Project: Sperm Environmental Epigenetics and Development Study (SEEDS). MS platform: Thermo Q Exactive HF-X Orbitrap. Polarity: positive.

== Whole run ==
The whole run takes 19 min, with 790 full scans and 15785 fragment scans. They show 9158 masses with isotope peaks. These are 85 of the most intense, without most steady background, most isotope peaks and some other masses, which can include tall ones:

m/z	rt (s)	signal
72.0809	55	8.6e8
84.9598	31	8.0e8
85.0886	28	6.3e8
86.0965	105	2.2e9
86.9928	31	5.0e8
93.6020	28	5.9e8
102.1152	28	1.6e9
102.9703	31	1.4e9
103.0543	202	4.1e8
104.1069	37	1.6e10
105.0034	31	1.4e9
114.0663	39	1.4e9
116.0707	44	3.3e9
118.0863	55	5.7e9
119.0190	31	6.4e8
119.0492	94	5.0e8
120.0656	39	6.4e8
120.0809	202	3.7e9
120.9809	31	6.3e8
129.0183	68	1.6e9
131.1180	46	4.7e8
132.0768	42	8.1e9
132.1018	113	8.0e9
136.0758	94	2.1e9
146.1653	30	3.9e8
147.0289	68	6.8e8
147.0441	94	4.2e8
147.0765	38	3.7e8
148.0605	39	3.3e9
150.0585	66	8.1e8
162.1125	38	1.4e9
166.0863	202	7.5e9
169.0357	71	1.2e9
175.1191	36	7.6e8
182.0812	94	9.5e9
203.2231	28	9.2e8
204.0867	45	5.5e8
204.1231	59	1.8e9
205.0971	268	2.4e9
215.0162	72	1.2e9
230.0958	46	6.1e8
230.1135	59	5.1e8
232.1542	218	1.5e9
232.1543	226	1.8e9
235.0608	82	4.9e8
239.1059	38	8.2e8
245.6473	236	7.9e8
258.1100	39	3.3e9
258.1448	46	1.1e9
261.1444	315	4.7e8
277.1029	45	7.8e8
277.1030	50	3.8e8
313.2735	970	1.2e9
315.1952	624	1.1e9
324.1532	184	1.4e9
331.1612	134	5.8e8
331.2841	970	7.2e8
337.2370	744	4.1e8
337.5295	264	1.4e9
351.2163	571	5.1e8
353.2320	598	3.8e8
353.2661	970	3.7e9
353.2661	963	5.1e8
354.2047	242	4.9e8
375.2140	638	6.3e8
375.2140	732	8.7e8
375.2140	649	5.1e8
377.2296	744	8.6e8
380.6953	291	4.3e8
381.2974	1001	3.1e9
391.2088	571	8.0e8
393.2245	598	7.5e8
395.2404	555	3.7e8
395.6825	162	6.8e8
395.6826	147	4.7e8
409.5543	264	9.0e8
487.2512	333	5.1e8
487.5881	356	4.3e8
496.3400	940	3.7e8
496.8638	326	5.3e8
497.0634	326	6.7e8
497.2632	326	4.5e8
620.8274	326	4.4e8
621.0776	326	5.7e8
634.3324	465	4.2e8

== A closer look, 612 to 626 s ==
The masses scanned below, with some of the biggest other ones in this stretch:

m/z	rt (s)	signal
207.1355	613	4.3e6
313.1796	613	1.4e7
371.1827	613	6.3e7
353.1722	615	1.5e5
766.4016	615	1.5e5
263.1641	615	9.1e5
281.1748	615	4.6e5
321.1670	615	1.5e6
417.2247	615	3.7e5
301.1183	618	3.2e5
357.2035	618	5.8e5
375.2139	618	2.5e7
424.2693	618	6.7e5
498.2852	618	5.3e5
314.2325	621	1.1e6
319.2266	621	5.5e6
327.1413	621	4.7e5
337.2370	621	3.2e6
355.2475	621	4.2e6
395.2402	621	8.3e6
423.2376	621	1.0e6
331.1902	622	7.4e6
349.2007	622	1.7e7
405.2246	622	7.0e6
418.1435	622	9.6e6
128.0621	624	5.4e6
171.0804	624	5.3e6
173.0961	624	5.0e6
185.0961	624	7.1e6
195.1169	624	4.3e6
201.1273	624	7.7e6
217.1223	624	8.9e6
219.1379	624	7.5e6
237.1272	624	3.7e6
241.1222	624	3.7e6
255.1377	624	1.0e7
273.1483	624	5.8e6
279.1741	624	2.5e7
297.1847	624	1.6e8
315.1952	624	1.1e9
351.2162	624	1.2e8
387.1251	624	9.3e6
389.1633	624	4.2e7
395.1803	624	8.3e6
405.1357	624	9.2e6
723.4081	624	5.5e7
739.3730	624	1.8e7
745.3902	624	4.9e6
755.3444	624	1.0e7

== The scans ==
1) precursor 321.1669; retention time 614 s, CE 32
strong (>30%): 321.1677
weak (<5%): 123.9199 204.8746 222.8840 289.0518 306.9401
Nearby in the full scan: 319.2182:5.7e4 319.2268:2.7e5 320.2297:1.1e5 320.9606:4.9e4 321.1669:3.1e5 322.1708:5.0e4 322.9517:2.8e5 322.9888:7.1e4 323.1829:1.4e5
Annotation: Best ion formula, uncertain: C16H26NaO5+. A better scan would help confirm this.

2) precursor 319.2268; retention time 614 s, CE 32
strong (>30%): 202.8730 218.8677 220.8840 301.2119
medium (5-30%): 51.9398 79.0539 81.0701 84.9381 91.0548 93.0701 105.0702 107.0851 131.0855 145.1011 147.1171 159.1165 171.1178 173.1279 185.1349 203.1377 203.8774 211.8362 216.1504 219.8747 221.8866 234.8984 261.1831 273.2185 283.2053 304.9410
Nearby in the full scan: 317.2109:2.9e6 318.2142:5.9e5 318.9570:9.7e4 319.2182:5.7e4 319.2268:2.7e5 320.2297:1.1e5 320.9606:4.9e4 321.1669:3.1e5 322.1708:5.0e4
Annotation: Mass differences fit 2 H2O to 283.2053. By mass alone: 159.1165 C12H15+, 147.1171 C11H15+, 145.1011 C11H13+, 131.0855 C10H11+, 107.0851 C8H11+, 105.0702 C8H9+, 93.0701 C7H9+, 91.0548 C7H7+, 81.0701 C6H9+, 79.0539 C6H7+. No confident formula. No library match.

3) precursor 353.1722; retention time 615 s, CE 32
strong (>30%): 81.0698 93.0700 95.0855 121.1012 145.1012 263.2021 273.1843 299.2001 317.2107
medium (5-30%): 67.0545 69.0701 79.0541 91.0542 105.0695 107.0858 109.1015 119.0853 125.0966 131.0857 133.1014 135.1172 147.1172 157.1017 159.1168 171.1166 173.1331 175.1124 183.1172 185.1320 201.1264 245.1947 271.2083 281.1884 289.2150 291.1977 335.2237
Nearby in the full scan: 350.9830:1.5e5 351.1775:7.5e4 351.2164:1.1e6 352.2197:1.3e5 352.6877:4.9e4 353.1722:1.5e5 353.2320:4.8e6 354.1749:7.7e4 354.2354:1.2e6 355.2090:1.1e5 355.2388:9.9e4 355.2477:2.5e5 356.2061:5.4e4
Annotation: Best ion formula, uncertain: C20H26NaO4+. Another ion of the same compound would help confirm this. Confidence 0.89. The spectrum may be mixed.
Fragment ions:
- 281.1884 C18H26NaO+ loss of C2O3
- 273.1843 C18H25O2+ loss of C2HNaO2
- 185.1320 C14H17+
- 183.1172 C14H15+
- 175.1124 C12H15O+
- 173.1331 C13H17+
- 171.1166 C13H15+
- 159.1168 C12H15+
- 157.1017 C12H13+
- 147.1172 C11H15+
- 145.1012 C11H13+
- 135.1172 C10H15+
- 133.1014 C10H13+
- 131.0857 C10H11+
- 125.0966 C8H13O+
- 121.1012 C9H13+
- 119.0853 C9H11+
- 109.1015 C8H13+
- 107.0858 C8H11+
- 105.0695 C8H9+
- 95.0855 C7H11+
- 93.0700 C7H9+
- 91.0542 C7H7+
- 81.0698 C6H9+
- 79.0541 C6H7+
- 69.0701 C5H9+
- 67.0545 C5H7+

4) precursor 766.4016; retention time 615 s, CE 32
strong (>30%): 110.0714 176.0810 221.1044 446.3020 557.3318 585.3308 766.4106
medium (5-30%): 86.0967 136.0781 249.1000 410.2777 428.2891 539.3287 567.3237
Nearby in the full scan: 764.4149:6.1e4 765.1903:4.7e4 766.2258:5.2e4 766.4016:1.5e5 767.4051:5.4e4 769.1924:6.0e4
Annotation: By mass alone: 110.0714 C5H8N3+, 86.0967 C5H12N+. Commonly read as 110.0714 (histidine immonium), 86.0967 (leucine or isoleucine immonium), though other structures fit. No confident formula. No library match.

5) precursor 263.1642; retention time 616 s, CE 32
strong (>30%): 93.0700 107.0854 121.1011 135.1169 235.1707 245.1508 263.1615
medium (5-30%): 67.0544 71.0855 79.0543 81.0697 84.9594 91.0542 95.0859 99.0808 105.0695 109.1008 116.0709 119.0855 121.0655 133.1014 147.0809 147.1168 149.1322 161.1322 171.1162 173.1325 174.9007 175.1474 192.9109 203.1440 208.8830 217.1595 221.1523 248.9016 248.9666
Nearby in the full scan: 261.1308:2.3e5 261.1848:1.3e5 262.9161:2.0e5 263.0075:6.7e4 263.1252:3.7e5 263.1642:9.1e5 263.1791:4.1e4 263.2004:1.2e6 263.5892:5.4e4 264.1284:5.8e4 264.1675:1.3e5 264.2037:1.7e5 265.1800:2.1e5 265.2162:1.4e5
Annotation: Mass differences fit CH2O2 to 217.1595. By mass alone: 173.1325 C13H17+, 161.1322 C12H17+, 149.1322 C11H17+, 147.1168 C11H15+, 135.1169 C10H15+, 133.1014 C10H13+, 121.1011 C9H13+, 121.0655 C8H9O+, 119.0855 C9H11+, 109.1008 C8H13+, 107.0854 C8H11+, 105.0695 C8H9+, 99.0808 C6H11O+, 95.0859 C7H11+, 93.0700 C7H9+, 91.0542 C7H7+, 81.0697 C6H9+, 79.0543 C6H7+, 71.0855 C5H11+, 67.0544 C5H7+. Commonly read as 91.0542 (benzyl or tropylium), though other structures fit. No confident formula. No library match. The spectrum may be mixed.

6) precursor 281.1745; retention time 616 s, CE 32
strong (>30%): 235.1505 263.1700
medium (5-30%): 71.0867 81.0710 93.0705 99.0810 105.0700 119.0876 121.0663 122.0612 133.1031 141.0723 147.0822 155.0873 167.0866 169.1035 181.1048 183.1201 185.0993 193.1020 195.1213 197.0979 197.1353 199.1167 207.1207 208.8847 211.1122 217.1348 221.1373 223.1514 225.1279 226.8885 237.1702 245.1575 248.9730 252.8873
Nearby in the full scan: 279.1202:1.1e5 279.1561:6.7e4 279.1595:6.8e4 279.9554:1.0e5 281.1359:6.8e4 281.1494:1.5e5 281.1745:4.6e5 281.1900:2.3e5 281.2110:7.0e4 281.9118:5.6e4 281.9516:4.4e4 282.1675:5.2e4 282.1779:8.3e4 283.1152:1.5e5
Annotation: The ion is C16H25O4+. A better scan would help confirm this. The spectrum may be mixed.

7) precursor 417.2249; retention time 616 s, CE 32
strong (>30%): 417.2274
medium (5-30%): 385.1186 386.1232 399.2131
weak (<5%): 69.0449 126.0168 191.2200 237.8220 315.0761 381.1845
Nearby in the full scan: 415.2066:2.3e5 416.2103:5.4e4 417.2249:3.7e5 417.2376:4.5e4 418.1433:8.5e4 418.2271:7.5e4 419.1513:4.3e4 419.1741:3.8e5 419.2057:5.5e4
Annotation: Best ion formula, uncertain: C22H34NaO6+. A better scan would help confirm this.

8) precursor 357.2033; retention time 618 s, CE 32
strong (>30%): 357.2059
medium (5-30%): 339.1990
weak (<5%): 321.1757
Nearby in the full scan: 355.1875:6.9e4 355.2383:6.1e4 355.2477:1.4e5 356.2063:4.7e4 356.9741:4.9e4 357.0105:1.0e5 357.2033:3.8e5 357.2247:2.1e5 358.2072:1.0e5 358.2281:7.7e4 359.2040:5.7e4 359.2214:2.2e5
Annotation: Best ion formula, uncertain: C20H30NaO4+. Another ion of the same compound would help confirm this.

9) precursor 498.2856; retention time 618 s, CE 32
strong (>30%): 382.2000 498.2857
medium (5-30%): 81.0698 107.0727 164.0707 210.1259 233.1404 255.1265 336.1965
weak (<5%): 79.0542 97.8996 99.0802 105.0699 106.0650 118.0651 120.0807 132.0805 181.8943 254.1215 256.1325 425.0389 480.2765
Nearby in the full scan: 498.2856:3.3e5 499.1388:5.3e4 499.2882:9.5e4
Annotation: The ion is C29H40NO6+. Confidence 0.98.
Fragment ions:
- 498.2857 C29H40NO6+ precursor
- 480.2765 C29H38NO5+ loss of H2O
- 336.1965 C22H26NO2+
- 256.1325 C16H18NO2+
- 255.1265 C16H17NO2+•
- 233.1404 C14H19NO2+•
- 210.1259 C12H18O3+•
- 164.0707 C9H10NO2+
- 132.0805 C9H10N+
- 120.0807 C8H10N+
- 118.0651 C8H8N+
- 107.0727 C7H9N+•
- 106.0650 C7H8N+
- 105.0699 C8H9+
- 99.0802 C6H11O+
- 81.0698 C6H9+

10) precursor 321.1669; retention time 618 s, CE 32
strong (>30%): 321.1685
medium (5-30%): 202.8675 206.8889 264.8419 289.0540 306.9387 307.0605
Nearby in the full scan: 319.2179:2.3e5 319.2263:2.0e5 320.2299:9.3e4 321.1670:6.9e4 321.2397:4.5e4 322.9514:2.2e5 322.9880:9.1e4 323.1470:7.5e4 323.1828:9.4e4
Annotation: Best ion formula, uncertain: C16H26NaO5+. A better scan would help confirm this.

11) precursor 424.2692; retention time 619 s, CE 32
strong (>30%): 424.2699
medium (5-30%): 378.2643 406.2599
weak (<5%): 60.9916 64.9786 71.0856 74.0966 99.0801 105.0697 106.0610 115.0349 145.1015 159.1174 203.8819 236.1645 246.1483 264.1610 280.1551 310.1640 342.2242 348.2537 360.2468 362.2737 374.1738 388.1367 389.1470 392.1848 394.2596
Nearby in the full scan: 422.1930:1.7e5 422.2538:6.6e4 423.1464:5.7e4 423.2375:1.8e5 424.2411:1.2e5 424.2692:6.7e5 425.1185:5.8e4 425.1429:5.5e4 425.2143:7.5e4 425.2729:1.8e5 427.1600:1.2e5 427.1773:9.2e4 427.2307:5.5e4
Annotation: The ion is C23H38NO6+. Confidence 0.99.
Fragment ions:
- 424.2699 C23H38NO6+ precursor
- 406.2599 C23H36NO5+ loss of H2O
- 394.2596 C22H36NO5+ loss of CH2O
- 378.2643 C22H36NO4+ loss of CH2O2
- 348.2537 C21H34NO3+ loss of C2H4O3
- 310.1640 C16H24NO5+
- 280.1551 C15H22NO4+
- 246.1483 C15H20NO2+
- 236.1645 C14H22NO2+
- 159.1174 C12H15+
- 145.1015 C11H13+
- 105.0697 C8H9+
- 99.0801 C6H11O+
- 74.0966 C4H12N+
- 71.0856 C5H11+
- 60.9916 CHO3+

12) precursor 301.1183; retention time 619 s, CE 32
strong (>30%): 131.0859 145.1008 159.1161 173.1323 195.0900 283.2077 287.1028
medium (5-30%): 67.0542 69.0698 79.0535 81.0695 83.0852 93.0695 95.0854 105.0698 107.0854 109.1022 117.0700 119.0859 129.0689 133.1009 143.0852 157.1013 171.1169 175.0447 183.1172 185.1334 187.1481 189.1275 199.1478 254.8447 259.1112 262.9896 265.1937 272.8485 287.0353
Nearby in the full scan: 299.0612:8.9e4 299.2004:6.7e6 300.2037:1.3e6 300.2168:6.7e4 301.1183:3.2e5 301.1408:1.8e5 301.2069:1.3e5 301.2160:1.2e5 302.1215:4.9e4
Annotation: Best ion formula, uncertain: C16H17N2O4+. This spectrum alone may not be enough to confirm it. Confidence 0.67. The spectrum may be mixed.
Fragment ions:
- 287.1028 C15H15N2O4+ loss of CH2
- 195.0900 C10H13NO3+•
- 189.1275 C13H17O+
- 185.1334 C14H17+
- 183.1172 C14H15+
- 173.1323 C13H17+
- 171.1169 C13H15+
- 159.1161 C12H15+
- 157.1013 C12H13+
- 145.1008 C11H13+
- 143.0852 C11H11+
- 133.1009 C10H13+
- 131.0859 C10H11+
- 119.0859 C9H11+
- 117.0700 C9H9+
- 109.1022 C8H13+
- 107.0854 C8H11+
- 105.0698 C8H9+
- 95.0854 C7H11+
- 93.0695 C7H9+
- 83.0852 C6H11+
- 81.0695 C6H9+
- 79.0535 C6H7+
- 69.0698 C5H9+
- 67.0542 C5H7+

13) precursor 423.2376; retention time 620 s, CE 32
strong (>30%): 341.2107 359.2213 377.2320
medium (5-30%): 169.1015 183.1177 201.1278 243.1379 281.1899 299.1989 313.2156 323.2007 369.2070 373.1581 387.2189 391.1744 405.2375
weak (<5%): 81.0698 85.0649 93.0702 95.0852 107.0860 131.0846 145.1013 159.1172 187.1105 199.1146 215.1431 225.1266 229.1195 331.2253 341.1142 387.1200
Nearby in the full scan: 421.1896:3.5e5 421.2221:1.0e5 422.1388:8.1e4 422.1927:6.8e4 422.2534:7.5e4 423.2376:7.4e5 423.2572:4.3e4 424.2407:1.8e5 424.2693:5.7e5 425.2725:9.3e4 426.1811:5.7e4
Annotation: The ion is C23H35O7+. Confidence 0.98.
Fragment ions:
- 377.2320 C22H33O5+ loss of CH2O2
- 369.2070 C23H29O4+ loss of 3 H2O
- 359.2213 C22H31O4+ loss of CH2O2 + H2O
- 341.2107 C22H29O3+
- 323.2007 C22H27O2+
- 313.2156 C21H29O2+
- 281.1899 C20H25O+
- 243.1379 C16H19O2+
- 201.1278 C14H17O+
- 183.1177 C14H15+
- 169.1015 C13H13+
- 159.1172 C12H15+
- 95.0852 C7H11+
- 93.0702 C7H9+
- 85.0649 C5H9O+

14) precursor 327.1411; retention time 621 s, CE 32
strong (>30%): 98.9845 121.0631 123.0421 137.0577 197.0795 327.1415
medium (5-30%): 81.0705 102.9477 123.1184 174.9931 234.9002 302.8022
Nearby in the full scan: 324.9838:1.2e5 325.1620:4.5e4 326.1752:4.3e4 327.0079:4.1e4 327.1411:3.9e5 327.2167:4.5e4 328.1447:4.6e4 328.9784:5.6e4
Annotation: Best ion formula, uncertain: C14H24NaO7+. This spectrum alone may not be enough to confirm it. Confidence 0.72.
Fragment ions:
- 327.1415 C14H24NaO7+ precursor
- 197.0795 C8H14NaO4+
- 137.0577 C6H10NaO2+
- 123.0421 C5H8NaO2+
- 121.0631 C6H10NaO+
- 81.0705 C6H9+

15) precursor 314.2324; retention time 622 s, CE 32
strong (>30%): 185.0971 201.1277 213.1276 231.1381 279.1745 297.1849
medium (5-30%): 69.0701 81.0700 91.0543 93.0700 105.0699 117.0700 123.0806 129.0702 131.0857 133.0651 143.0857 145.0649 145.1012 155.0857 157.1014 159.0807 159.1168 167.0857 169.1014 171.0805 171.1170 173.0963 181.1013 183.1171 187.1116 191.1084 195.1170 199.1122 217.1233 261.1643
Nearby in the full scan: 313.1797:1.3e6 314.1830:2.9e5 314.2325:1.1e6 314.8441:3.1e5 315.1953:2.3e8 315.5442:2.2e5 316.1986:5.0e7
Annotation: The ion is C17H32NO4+. Confidence 0.96. Likely class: Fatty Acyls. A better scan would help confirm this.
Fragment ions:
- 201.1277 C14H17O+
- 183.1171 C14H15+
- 171.1170 C13H15+
- 171.0805 C12H11O+
- 169.1014 C13H13+
- 167.0857 C13H11+
- 159.1168 C12H15+
- 159.0807 C11H11O+
- 157.1014 C12H13+
- 155.0857 C12H11+
- 145.1012 C11H13+
- 145.0649 C10H9O+
- 143.0857 C11H11+
- 133.0651 C9H9O+
- 131.0857 C10H11+
- 129.0702 C10H9+
- 123.0806 C8H11O+
- 117.0700 C9H9+
- 105.0699 C8H9+
- 93.0700 C7H9+
- 91.0543 C7H7+
- 81.0700 C6H9+
- 69.0701 C5H9+

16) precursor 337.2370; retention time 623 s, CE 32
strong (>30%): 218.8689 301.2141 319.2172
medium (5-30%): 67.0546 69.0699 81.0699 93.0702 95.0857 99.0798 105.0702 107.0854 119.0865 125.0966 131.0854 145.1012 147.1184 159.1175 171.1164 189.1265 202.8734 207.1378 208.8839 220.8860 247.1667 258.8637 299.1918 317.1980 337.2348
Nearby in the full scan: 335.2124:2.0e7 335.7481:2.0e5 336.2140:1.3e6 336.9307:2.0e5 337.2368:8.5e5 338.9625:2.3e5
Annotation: The ion is C20H33O4+.

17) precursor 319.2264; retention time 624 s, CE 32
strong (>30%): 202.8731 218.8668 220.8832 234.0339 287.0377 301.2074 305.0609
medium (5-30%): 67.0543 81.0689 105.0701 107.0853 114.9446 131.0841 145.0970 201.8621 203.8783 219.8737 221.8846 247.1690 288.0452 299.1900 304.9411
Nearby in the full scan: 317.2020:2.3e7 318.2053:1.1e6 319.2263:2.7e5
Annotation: The ion is C20H31O3+. A better scan would help confirm this. Some main peaks are unassigned, so the spectrum may be mixed.

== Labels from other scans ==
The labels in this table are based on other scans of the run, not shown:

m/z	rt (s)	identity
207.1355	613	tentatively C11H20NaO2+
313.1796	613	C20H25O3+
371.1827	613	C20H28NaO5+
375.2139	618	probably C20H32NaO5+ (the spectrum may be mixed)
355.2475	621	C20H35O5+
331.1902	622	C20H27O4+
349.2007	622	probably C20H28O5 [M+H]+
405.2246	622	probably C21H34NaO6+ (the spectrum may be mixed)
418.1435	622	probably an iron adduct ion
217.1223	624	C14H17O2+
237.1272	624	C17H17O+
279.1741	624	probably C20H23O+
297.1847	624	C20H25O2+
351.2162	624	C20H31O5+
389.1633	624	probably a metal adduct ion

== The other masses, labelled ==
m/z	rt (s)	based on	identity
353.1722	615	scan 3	tentatively C20H26NaO4+ (the spectrum may be mixed)
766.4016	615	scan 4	unknown
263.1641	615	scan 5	unknown
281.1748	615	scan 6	probably C16H25O4+ (the spectrum may be mixed)
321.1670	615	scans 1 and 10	tentatively C16H26NaO5+
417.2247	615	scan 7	tentatively C22H34NaO6+
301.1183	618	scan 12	tentatively C16H17N2O4+ (the spectrum may be mixed)
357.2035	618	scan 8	tentatively C20H30NaO4+
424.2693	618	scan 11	C23H38NO6+
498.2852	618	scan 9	C29H40NO6+
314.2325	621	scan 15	probably C17H32NO4+
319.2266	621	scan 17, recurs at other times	probably C20H31O3+ (the spectrum may be mixed) (perhaps background, or a peak's tail)
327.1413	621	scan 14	tentatively C14H24NaO7+
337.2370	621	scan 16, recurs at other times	probably C20H33O4+ (perhaps background, or a peak's tail)
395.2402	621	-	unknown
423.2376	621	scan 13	C23H35O7+
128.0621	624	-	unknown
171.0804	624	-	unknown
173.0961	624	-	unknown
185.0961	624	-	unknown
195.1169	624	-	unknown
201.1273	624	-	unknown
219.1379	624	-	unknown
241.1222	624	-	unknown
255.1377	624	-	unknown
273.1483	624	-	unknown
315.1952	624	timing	probably [M+H-2H2O]+ of the molecule that gives 351.2162 (C20H30O5)
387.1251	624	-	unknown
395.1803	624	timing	probably [M+2Na-H]+ of the molecule that gives 351.2162 (C20H30O5)
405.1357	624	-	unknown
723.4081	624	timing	probably [2M+Na]+ of the molecule that gives 351.2162 (C20H30O5)
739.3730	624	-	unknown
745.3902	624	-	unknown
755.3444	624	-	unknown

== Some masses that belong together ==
- At 624 s, 4 masses probably come from one molecule, C20H30O5: 351.2162 [M+H]+, 315.1952 [M+H-2H2O]+, 395.1803 [M+2Na-H]+ and 723.4081 [2M+Na]+.